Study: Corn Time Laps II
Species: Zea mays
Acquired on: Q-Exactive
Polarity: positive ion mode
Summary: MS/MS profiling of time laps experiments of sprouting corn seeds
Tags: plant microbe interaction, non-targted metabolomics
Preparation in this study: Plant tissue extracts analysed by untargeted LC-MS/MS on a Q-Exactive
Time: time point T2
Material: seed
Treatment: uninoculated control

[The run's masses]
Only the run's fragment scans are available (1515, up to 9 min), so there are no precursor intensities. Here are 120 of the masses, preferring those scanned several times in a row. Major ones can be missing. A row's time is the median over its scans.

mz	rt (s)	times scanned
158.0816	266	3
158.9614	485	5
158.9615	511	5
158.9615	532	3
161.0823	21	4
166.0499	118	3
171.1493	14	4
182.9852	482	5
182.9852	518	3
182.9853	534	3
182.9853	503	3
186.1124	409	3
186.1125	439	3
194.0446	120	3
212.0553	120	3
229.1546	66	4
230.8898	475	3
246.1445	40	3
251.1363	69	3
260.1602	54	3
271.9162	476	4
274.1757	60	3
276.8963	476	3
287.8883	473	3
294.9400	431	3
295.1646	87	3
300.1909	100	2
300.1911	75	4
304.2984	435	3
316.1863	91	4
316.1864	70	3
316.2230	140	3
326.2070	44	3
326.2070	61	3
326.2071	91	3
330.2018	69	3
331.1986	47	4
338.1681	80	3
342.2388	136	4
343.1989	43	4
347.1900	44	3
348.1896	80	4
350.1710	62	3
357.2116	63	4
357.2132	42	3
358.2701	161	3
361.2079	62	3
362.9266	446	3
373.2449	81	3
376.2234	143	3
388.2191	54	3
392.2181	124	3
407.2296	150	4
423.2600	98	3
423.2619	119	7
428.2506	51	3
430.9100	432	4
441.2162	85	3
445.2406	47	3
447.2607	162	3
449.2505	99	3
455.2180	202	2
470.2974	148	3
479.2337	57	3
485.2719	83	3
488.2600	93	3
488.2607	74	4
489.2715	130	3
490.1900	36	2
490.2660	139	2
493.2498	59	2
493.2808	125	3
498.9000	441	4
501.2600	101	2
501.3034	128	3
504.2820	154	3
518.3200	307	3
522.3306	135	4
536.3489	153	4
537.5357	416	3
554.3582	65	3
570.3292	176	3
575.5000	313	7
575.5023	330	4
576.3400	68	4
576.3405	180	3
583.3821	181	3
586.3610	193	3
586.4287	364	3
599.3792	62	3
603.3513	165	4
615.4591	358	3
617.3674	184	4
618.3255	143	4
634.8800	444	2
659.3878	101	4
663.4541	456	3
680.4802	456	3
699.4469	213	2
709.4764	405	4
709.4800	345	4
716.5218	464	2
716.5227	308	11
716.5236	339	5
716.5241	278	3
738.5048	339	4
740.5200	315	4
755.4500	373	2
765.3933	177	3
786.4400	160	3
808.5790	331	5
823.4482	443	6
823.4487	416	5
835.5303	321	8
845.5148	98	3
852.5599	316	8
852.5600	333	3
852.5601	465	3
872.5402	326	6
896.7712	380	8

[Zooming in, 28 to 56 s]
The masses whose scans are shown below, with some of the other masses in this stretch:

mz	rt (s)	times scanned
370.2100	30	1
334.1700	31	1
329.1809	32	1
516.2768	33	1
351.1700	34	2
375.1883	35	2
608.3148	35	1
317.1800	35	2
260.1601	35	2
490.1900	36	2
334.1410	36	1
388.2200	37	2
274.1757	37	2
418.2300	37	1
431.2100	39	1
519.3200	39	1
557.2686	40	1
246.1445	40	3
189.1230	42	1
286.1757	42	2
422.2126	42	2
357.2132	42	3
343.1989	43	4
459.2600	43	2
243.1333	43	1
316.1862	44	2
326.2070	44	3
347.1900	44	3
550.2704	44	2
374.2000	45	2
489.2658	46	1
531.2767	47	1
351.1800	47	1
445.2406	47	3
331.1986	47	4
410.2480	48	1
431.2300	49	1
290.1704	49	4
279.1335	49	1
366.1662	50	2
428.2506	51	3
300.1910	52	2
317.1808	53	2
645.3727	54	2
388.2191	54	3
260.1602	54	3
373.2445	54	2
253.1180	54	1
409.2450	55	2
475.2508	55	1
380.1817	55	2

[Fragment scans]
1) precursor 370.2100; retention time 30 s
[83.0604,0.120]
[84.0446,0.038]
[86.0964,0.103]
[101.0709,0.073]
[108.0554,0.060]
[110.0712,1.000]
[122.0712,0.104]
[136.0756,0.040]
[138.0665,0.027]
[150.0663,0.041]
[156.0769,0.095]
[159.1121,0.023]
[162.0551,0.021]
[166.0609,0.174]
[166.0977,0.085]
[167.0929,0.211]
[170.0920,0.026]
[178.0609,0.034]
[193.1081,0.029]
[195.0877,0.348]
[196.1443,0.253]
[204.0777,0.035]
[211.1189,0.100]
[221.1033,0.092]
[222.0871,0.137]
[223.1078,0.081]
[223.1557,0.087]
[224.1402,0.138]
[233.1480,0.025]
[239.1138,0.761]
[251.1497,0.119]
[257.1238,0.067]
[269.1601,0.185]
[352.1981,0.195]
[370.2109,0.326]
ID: Tentatively CCC(C)C(NC(=O)C(Cc1cnc[nH]1)NC(=O)C(N)C(C)O)C(=O)O or a related isomer (C16H27N5O5, [M+H]+). Estimated probability 0.51. Class: Polypeptides.
Assigned peaks: 83.0604: C4H7N2+ | 86.0964: C5H12N+ | 101.0709: C4H9N2O+ | 108.0554: C5H6N3+ | 110.0712: C5H8N3+ | 122.0712: C6H8N3+ | 136.0756: C8H10NO+ | 150.0663: C7H8N3O+ | 156.0769: C6H10N3O2+ | 166.0609: C7H8N3O2+ | 166.0977: C8H12N3O+ | 167.0929: C7H11N4O+ | 195.0877: C8H11N4O2+ | 196.1443: C10H18N3O+ | 211.1189: C9H15N4O2+ | 221.1033: C10H13N4O2+ | 222.0871: C10H12N3O3+ | 223.1078: C11H15N2O3+ | 223.1557: C11H19N4O+ | 224.1402: C11H18N3O2+ | 239.1138: C10H15N4O3+ | 251.1497: C12H19N4O2+ | 257.1238: C10H17N4O4+ | 269.1601: C12H21N4O3+ | 352.1981: C16H26N5O4+ | 370.2109: C16H28N5O5+ precursor

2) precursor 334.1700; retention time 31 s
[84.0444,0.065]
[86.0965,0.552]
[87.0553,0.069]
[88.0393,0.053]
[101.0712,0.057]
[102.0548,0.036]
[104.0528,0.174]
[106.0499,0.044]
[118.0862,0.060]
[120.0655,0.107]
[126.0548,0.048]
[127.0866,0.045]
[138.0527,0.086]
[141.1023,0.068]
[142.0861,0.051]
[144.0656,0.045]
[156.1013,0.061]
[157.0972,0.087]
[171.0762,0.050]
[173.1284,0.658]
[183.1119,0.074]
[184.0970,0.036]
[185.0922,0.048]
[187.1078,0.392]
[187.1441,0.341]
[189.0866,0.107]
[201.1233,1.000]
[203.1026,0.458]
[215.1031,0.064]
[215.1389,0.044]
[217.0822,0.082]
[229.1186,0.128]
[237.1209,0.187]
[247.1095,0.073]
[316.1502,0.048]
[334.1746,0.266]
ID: By mass alone: 141.1023 C7H13N2O+, 120.0655 C4H10NO3+, 118.0862 C5H12NO2+, 101.0712 C4H9N2O+, 88.0393 C3H6NO2+, 87.0553 C3H7N2O+, 86.0965 C5H12N+, 84.0444 C4H6NO+. Possible markers: 86.0965 (leucine or isoleucine immonium). Formula: undetermined. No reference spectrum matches.

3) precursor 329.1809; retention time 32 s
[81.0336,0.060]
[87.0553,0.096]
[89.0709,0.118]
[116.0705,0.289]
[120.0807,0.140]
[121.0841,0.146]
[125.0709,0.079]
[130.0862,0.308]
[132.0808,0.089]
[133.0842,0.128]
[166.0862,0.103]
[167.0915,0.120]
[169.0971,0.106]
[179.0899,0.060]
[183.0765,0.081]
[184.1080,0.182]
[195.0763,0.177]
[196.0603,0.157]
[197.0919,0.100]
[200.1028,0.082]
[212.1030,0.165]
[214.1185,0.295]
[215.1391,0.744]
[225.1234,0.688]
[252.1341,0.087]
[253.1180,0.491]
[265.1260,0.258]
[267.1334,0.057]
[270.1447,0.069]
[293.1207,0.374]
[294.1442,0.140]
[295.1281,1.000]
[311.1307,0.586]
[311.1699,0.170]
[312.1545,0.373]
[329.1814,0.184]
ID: Ion formula probably C14H25N4O5+. Estimated probability 0.61.
Assigned peaks: 81.0336: C5H5O+ | 87.0553: C3H7N2O+ | 89.0709: C3H9N2O+ | 116.0705: C5H10NO2+ | 120.0807: C8H10N+ | 125.0709: C6H9N2O+ | 130.0862: C6H12NO2+ | 132.0808: C9H10N+ | 166.0862: C9H12NO2+ | 167.0915: C6H15O5+ | 169.0971: C8H13N2O2+ | 183.0765: C8H11N2O3+ | 184.1080: C8H14N3O2+ | 195.0763: C9H11N2O3+ | 196.0603: C9H10NO4+ | 197.0919: C9H13N2O3+ | 200.1028: C8H14N3O3+ | 212.1030: C9H14N3O3+ | 214.1185: C9H16N3O3+ | 215.1391: C10H19N2O3+ | 225.1234: C11H17N2O3+ | 252.1341: C12H18N3O3+ | 253.1180: C12H17N2O4+ | 270.1447: C12H20N3O4+ | 294.1442: C14H20N3O4+ | 311.1699: C14H23N4O4+ | 312.1545: C14H22N3O5+ | 329.1814: C14H25N4O5+ precursor

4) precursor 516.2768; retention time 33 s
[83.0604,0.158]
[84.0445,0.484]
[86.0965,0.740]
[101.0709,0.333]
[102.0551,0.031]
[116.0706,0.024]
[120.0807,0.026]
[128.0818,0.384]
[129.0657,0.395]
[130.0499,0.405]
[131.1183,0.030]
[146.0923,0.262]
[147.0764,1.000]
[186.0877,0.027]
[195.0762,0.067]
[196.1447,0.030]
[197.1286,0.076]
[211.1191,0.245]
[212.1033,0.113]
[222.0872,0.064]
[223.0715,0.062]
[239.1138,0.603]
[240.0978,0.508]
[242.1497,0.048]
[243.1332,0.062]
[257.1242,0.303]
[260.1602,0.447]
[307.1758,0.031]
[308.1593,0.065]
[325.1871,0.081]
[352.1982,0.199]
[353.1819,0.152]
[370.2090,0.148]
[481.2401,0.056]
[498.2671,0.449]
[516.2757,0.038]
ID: Ion C21H38N7O8+, likely [M+H]+ of C21H37N7O8; structure open. Estimated probability 0.90.
Assigned peaks: 83.0604: C4H7N2+ | 84.0445: C4H6NO+ | 86.0965: C5H12N+ | 101.0709: C4H9N2O+ | 128.0818: C5H10N3O+ | 129.0657: C5H9N2O2+ | 130.0499: C5H8NO3+ | 146.0923: C5H12N3O2+ | 147.0764: C5H11N2O3+ | 195.0762: C9H11N2O3+ | 197.1286: C10H17N2O2+ | 211.1191: C9H15N4O2+ | 212.1033: C9H14N3O3+ | 222.0872: C10H12N3O3+ | 239.1138: C10H15N4O3+ | 240.0978: C10H14N3O4+ | 242.1497: C11H20N3O3+ | 243.1332: C11H19N2O4+ | 260.1602: C11H22N3O4+ | 353.1819: C16H25N4O5+ | 370.2090: C16H28N5O5+ | 481.2401: C21H33N6O7+ | 498.2671: C21H36N7O7+ | 516.2757: C21H38N7O8+ precursor

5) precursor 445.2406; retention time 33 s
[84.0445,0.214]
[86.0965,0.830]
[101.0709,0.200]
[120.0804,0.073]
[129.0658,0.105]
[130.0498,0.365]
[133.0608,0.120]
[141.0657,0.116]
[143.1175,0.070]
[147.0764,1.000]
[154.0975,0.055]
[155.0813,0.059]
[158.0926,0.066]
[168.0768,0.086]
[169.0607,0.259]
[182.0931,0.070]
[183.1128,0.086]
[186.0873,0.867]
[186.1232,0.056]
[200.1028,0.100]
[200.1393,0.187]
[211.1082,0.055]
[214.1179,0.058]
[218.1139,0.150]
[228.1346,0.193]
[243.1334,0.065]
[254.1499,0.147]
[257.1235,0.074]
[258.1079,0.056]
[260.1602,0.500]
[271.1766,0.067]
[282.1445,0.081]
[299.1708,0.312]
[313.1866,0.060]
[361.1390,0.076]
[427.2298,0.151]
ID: Ion C18H33N6O7+, likely [M+H]+ of C18H32N6O7; structure open. Estimated probability 0.94. Class: Polypeptides.
Assigned peaks: 84.0445: C4H6NO+ | 86.0965: C5H12N+ | 101.0709: C4H9N2O+ | 120.0804: C8H10N+ | 129.0658: C5H9N2O2+ | 130.0498: C5H8NO3+ | 133.0608: C4H9N2O3+ | 141.0657: C6H9N2O2+ | 143.1175: C7H15N2O+ | 147.0764: C5H11N2O3+ | 154.0975: C7H12N3O+ | 155.0813: C7H11N2O2+ | 158.0926: C6H12N3O2+ | 168.0768: C7H10N3O2+ | 169.0607: C7H9N2O3+ | 182.0931: C8H12N3O2+ | 183.1128: C9H15N2O2+ | 186.0873: C7H12N3O3+ | 186.1232: C8H16N3O2+ | 200.1028: C8H14N3O3+ | 200.1393: C9H18N3O2+ | 211.1082: C10H15N2O3+ | 214.1179: C9H16N3O3+ | 218.1139: C8H16N3O4+ | 228.1346: C10H18N3O3+ | 243.1334: C11H19N2O4+ | 254.1499: C12H20N3O3+ | 257.1235: C10H17N4O4+ | 258.1079: C10H16N3O5+ | 260.1602: C11H22N3O4+ | 271.1766: C12H23N4O3+ | 282.1445: C13H20N3O4+ | 299.1708: C13H23N4O4+ | 313.1866: C14H25N4O4+ | 427.2298: C18H31N6O6+

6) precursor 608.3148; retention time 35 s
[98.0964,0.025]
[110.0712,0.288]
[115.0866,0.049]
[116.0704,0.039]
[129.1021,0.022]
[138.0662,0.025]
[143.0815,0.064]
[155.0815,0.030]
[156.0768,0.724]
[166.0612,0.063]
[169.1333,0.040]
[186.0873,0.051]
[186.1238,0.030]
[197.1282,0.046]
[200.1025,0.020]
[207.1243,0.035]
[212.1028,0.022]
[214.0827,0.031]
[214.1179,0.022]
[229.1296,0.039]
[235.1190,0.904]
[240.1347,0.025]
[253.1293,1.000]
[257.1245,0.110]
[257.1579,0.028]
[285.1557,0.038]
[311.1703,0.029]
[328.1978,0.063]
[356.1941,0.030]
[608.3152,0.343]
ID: Ion C26H42N9O8+, likely [M+H]+ of C26H41N9O8; structure open. Estimated probability 0.97. Class: Polypeptides.
Assigned peaks: 110.0712: C5H8N3+ | 115.0866: C5H11N2O+ | 143.0815: C6H11N2O2+ | 156.0768: C6H10N3O2+ | 166.0612: C7H8N3O2+ | 186.0873: C7H12N3O3+ | 197.1282: C10H17N2O2+ | 235.1190: C11H15N4O2+ | 608.3152: C26H42N9O8+ precursor

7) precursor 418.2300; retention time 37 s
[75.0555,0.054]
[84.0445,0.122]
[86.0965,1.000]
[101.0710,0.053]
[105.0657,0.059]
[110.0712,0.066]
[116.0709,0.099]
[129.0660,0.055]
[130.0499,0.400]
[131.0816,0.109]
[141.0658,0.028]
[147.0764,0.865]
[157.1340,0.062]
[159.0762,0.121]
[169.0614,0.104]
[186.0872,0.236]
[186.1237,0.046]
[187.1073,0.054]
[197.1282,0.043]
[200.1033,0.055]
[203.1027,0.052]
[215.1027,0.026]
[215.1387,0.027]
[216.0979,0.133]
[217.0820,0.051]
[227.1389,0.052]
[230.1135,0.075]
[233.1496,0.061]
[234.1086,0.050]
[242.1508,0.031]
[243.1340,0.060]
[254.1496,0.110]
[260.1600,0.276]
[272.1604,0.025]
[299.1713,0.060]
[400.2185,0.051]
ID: Ion C17H32N5O7+, likely [M+H]+ of C17H31N5O7; structure open. Estimated probability 0.92.
Assigned peaks: 75.0555: C2H7N2O+ | 84.0445: C4H6NO+ | 86.0965: C5H12N+ | 101.0710: C4H9N2O+ | 105.0657: C3H9N2O2+ | 110.0712: C5H8N3+ | 116.0709: C5H10NO2+ | 129.0660: C5H9N2O2+ | 130.0499: C5H8NO3+ | 131.0816: C5H11N2O2+ | 147.0764: C5H11N2O3+ | 157.1340: C8H17N2O+ | 159.0762: C6H11N2O3+ | 169.0614: C7H9N2O3+ | 186.0872: C7H12N3O3+ | 186.1237: C8H16N3O2+ | 187.1073: C8H15N2O3+ | 197.1282: C10H17N2O2+ | 200.1033: C8H14N3O3+ | 203.1027: C8H15N2O4+ | 216.0979: C8H14N3O4+ | 217.0820: C8H13N2O5+ | 227.1389: C11H19N2O3+ | 230.1135: C9H16N3O4+ | 233.1496: C10H21N2O4+ | 234.1086: C8H16N3O5+ | 243.1340: C11H19N2O4+ | 254.1496: C12H20N3O3+ | 260.1600: C11H22N3O4+ | 299.1713: C13H23N4O4+ | 400.2185: C17H30N5O6+

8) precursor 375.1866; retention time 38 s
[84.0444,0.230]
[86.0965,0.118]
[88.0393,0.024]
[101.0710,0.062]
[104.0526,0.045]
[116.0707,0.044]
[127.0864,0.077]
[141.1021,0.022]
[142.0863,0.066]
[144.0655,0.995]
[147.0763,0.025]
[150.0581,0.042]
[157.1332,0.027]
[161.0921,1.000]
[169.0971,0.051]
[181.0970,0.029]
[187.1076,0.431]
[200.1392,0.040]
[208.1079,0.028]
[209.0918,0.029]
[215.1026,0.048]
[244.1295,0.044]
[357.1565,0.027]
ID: Ion C15H27N4O7+, likely [M+H]+ of C15H26N4O7; structure open. Estimated probability 0.99.
Assigned peaks: 84.0444: C4H6NO+ | 86.0965: C5H12N+ | 101.0710: C4H9N2O+ | 116.0707: C5H10NO2+ | 127.0864: C6H11N2O+ | 142.0863: C7H12NO2+ | 144.0655: C6H10NO3+ | 161.0921: C6H13N2O3+ | 169.0971: C8H13N2O2+ | 187.1076: C8H15N2O3+ | 200.1392: C9H18N3O2+ | 215.1026: C9H15N2O4+ | 244.1295: C10H18N3O4+

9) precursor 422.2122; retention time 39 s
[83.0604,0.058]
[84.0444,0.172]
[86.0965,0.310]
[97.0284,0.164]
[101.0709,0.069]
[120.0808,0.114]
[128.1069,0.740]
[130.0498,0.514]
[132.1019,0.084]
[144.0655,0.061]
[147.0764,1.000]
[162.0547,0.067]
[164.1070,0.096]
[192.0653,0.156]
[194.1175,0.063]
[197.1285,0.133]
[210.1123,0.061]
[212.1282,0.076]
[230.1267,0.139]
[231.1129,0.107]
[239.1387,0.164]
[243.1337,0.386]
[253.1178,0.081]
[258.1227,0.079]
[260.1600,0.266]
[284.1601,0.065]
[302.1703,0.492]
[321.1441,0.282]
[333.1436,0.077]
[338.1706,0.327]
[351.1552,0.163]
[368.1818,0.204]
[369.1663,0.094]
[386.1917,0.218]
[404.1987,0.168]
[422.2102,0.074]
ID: Ion C17H32N3O9+, likely [M+H]+ of C17H31N3O9; structure open. Estimated probability 0.95. Class: Carboxylic acids and derivatives.
Assigned peaks: 83.0604: C4H7N2+ | 84.0444: C4H6NO+ | 86.0965: C5H12N+ | 97.0284: C5H5O2+ | 101.0709: C4H9N2O+ | 120.0808: C8H10N+ | 128.1069: C7H14NO+ | 130.0498: C5H8NO3+ | 132.1019: C6H14NO2+ | 144.0655: C6H10NO3+ | 147.0764: C5H11N2O3+ | 162.0547: C9H8NO2+ | 164.1070: C10H14NO+ | 192.0653: C10H10NO3+ | 194.1175: C11H16NO2+ | 197.1285: C10H17N2O2+ | 210.1123: C11H16NO3+ | 212.1282: C11H18NO3+ | 231.1129: C13H15N2O2+ | 239.1387: C12H19N2O3+ | 243.1337: C11H19N2O4+ | 258.1227: C14H16N3O2+ | 260.1600: C11H22N3O4+ | 284.1601: C13H22N3O4+ | 302.1703: C13H24N3O5+ | 321.1441: C16H21N2O5+ | 333.1436: C17H21N2O5+ | 338.1706: C16H24N3O5+ | 351.1552: C17H23N2O6+ | 368.1818: C17H26N3O6+ | 369.1663: C17H25N2O7+ | 386.1917: C17H28N3O7+ | 422.2102: C17H32N3O9+ precursor

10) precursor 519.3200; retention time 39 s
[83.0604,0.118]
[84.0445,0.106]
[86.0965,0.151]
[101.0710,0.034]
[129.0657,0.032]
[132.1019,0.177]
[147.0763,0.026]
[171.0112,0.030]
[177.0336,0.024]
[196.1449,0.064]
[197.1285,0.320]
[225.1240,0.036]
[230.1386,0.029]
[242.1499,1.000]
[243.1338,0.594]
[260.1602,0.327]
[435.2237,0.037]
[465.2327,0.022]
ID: By mass alone: 132.1019 C6H14NO2+, 86.0965 C5H12N+, 84.0445 C4H6NO+, 83.0604 C4H7N2+. Possible markers: 86.0965 (leucine or isoleucine immonium). Tentative formulas, best first: C24H47N4O6S+ 0.17. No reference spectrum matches.

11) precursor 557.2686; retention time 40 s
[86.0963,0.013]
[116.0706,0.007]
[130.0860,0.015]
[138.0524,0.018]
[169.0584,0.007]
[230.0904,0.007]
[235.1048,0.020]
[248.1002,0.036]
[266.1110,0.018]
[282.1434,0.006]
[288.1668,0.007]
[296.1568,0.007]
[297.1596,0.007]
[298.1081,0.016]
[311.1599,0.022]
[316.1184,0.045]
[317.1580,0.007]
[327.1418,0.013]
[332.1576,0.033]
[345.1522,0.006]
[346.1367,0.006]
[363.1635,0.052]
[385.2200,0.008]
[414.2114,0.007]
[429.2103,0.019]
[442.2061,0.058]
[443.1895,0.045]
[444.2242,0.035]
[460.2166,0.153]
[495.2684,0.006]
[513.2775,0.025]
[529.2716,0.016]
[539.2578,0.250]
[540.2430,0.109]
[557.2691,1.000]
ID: Ion formula probably C25H38N6NaO7+. Estimated probability 0.80.
Assigned peaks: 86.0963: C5H12N+ | 130.0860: C6H12NO2+ | 138.0524: C5H9NNaO2+ | 266.1110: C10H17N3NaO4+ | 316.1184: C17H18NO5+ | 442.2061: C20H29N5NaO5+ | 443.1895: C20H28N4NaO6+ | 444.2242: C22H30N5O5+ | 460.2166: C20H31N5NaO6+ | 513.2775: C24H38N6NaO5+ | 539.2578: C25H36N6NaO6+ | 540.2430: C25H35N5NaO7+ | 557.2691: C25H38N6NaO7+ precursor

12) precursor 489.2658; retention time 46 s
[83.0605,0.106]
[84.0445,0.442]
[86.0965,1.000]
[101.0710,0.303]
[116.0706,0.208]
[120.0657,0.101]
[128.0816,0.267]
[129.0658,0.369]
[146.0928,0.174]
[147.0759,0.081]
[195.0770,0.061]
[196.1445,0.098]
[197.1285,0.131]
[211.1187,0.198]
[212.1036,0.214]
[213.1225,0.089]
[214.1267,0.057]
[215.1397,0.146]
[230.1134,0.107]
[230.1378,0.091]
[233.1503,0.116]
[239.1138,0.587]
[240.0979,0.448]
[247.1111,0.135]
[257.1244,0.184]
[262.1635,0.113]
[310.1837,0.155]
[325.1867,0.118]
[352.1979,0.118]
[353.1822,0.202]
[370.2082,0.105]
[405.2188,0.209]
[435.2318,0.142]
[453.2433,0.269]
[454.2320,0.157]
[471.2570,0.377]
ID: Ion formula probably C20H37N6O8+. Estimated probability 0.57.
Assigned peaks: 83.0605: C4H7N2+ | 84.0445: C4H6NO+ | 86.0965: C5H12N+ | 101.0710: C4H9N2O+ | 116.0706: C5H10NO2+ | 120.0657: C4H10NO3+ | 128.0816: C5H10N3O+ | 129.0658: C5H9N2O2+ | 146.0928: C5H12N3O2+ | 147.0759: C5H11N2O3+ | 195.0770: C9H11N2O3+ | 196.1445: C10H18N3O+ | 197.1285: C10H17N2O2+ | 211.1187: C9H15N4O2+ | 212.1036: C9H14N3O3+ | 213.1225: C10H17N2O3+ | 215.1397: C10H19N2O3+ | 230.1134: C9H16N3O4+ | 230.1378: C11H20NO4+ | 239.1138: C10H15N4O3+ | 240.0979: C10H14N3O4+ | 353.1822: C16H25N4O5+ | 370.2082: C16H28N5O5+ | 435.2318: C17H33N5O8+• | 471.2570: C20H35N6O7+

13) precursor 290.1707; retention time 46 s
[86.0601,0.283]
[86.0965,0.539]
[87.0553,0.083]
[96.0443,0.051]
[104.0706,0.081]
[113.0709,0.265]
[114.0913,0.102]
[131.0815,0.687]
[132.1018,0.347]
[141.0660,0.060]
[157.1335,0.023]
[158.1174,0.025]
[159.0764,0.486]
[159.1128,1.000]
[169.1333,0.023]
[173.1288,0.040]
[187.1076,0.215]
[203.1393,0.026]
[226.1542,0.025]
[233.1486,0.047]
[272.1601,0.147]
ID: Ion C12H24N3O5+, likely [M+H]+ of C12H23N3O5; structure open. Estimated probability 0.97.
Chance of each structure for C12H23N3O5 [M+H]+: Gly-Thr-Leu, CC(C)CC(NC(=O)C(NC(=O)CN)C(C)O)C(=O)O (0.12) | Ser-Ala-Leu, CC(C)CC(NC(=O)C(C)NC(=O)C(N)CO)C(=O)O (0.03) | none of these (0.85)
Assigned peaks: 86.0601: C4H8NO+ | 86.0965: C5H12N+ | 87.0553: C3H7N2O+ | 96.0443: C5H6NO+ | 104.0706: C4H10NO2+ | 113.0709: C5H9N2O+ | 114.0913: C6H12NO+ | 131.0815: C5H11N2O2+ | 132.1018: C6H14NO2+ | 141.0660: C6H9N2O2+ | 159.0764: C6H11N2O3+ | 159.1128: C7H15N2O2+ | 173.1288: C8H17N2O2+ | 187.1076: C8H15N2O3+ | 233.1486: C10H21N2O4+ | 272.1601: C12H22N3O4+

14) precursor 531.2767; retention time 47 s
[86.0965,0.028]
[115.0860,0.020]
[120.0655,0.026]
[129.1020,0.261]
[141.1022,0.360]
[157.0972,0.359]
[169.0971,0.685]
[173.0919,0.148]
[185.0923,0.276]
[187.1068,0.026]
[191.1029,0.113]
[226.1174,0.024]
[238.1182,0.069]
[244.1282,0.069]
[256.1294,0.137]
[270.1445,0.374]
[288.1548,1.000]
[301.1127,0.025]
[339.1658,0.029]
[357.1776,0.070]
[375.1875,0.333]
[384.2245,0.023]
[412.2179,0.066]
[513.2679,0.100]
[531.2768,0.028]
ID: By mass alone: 173.0919 C7H13N2O3+, 169.0971 C8H13N2O2+, 157.0972 C7H13N2O2+, 141.1022 C7H13N2O+. Tentative formulas, best first: C22H39N6O9+ 0.17. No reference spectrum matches.

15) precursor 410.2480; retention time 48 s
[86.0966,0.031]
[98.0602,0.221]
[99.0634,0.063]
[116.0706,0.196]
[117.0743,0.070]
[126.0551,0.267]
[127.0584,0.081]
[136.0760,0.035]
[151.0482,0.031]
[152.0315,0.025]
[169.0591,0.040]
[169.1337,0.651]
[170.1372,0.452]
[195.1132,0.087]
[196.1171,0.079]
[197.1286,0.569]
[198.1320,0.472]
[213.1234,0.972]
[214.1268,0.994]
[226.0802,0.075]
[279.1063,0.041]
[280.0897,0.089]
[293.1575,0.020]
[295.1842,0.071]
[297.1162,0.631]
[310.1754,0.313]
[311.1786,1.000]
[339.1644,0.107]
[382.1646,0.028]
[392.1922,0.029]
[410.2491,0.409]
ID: Ion formula probably C20H33N4O5+. The selected precursor is its M+1 isotope peak.

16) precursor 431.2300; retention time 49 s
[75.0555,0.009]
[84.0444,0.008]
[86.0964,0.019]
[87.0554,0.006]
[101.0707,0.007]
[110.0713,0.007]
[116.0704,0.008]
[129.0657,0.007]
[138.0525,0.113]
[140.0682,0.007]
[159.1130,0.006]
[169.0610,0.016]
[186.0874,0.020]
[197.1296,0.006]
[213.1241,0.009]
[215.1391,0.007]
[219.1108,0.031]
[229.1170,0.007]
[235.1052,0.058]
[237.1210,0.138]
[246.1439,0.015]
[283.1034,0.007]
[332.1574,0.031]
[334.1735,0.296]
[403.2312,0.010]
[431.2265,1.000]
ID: By mass alone: 169.0610 C7H9N2O3+, 86.0964 C5H12N+. Formula: undetermined. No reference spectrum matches.

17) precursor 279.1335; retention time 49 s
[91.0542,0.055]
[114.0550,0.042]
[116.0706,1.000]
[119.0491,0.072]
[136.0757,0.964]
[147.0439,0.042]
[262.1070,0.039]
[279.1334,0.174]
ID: tyrosyl-proline, C14H18N2O4, [M+H]+, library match (level 2). SMILES NC(Cc1ccc(O)cc1)C(=O)N1CCCC1C(=O)O. Class: Organic acids and derivatives / Carboxylic acids and derivatives.
Assigned peaks: 91.0542: C7H7+ benzyl/tropylium | 114.0550: C5H8NO2+ | 116.0706: C5H10NO2+ | 119.0491: C8H7O+ | 136.0757: C8H10NO+ tyrosine immonium | 147.0439: C9H7O2+ | 262.1070: C14H16NO4+ | 279.1334: C14H19N2O4+ precursor

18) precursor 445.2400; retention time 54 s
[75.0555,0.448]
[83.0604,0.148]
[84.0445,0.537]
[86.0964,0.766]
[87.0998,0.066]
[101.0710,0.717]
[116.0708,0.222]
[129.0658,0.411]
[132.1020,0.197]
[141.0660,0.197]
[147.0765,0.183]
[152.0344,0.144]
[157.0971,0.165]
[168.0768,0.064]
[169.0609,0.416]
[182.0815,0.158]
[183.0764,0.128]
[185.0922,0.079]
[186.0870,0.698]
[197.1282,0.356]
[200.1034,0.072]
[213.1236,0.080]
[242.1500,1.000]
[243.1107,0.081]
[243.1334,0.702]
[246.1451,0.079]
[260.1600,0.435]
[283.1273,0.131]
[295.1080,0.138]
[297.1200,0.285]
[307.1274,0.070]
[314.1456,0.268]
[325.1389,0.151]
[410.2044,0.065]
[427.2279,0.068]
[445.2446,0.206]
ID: Ion C18H33N6O7+, likely [M+H]+ of C18H32N6O7; structure open. Estimated probability 0.99.
Assigned peaks: 75.0555: C2H7N2O+ | 83.0604: C4H7N2+ | 84.0445: C4H6NO+ | 86.0964: C5H12N+ | 101.0710: C4H9N2O+ | 116.0708: C5H10NO2+ | 129.0658: C5H9N2O2+ | 132.1020: C6H14NO2+ | 141.0660: C6H9N2O2+ | 147.0765: C5H11N2O3+ | 152.0344: C7H6NO3+ | 157.0971: C7H13N2O2+ | 168.0768: C7H10N3O2+ | 169.0609: C7H9N2O3+ | 182.0815: C9H12NO3+ | 183.0764: C8H11N2O3+ | 185.0922: C8H13N2O3+ | 186.0870: C7H12N3O3+ | 197.1282: C10H17N2O2+ | 200.1034: C8H14N3O3+ | 213.1236: C10H17N2O3+ | 242.1500: C11H20N3O3+ | 243.1334: C11H19N2O4+ | 246.1451: C10H20N3O4+ | 260.1600: C11H22N3O4+ | 283.1273: C11H17N5O4+• | 297.1200: C12H17N4O5+ | 307.1274: C15H19N2O5+ | 314.1456: C12H20N5O5+ | 325.1389: C15H21N2O6+ | 410.2044: C18H28N5O6+ | 427.2279: C18H31N6O6+ | 445.2446: C18H33N6O7+ precursor

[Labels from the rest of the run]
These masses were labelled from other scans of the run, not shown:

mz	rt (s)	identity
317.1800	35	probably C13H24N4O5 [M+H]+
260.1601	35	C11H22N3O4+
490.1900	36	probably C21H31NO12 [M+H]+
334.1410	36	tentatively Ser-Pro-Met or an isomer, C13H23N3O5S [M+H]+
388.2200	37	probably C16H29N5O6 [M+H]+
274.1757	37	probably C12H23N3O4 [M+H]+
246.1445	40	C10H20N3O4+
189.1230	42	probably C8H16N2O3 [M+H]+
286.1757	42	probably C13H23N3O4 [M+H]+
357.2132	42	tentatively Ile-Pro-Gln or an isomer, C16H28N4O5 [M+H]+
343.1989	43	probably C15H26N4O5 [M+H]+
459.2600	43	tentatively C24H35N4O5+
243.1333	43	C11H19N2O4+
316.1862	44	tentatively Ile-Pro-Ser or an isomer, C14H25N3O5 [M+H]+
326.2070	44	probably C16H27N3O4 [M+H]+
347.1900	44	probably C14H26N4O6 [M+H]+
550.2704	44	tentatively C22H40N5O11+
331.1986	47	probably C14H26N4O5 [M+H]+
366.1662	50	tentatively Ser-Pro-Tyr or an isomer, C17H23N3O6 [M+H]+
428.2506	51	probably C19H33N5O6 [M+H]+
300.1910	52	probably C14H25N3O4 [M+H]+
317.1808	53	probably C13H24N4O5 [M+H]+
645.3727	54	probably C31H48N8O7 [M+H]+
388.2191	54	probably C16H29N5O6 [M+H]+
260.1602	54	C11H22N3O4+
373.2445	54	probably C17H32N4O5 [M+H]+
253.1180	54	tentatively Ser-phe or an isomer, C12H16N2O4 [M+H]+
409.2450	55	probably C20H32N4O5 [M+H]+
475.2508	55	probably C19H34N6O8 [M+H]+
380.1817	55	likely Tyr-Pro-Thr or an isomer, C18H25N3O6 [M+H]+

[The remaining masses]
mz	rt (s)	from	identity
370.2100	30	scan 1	tentatively CCC(C)C(NC(=O)C(Cc1cnc[nH]1)NC(=O)C(N)C(C)O)C(=O)O or an isomer, C16H27N5O5 [M+H]+
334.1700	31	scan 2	no label
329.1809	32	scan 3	tentatively C14H25N4O5+
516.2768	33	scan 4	probably C21H37N7O8 [M+H]+
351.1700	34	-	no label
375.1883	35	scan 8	probably C15H26N4O7 [M+H]+
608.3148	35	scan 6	probably C26H41N9O8 [M+H]+
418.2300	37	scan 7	probably C17H31N5O7 [M+H]+
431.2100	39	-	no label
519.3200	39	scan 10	no label
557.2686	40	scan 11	tentatively C25H38N6NaO7+
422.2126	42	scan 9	probably C17H31N3O9 [M+H]+
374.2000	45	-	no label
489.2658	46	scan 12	tentatively C20H37N6O8+
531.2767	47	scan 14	no label
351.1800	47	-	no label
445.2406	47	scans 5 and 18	probably C18H32N6O7 [M+H]+
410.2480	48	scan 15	perhaps an isotope peak of C20H33N4O5+
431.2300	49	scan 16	no label
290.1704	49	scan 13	probably C12H23N3O5 [M+H]+
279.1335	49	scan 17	putatively tyrosyl-proline, C14H18N2O4 [M+H]+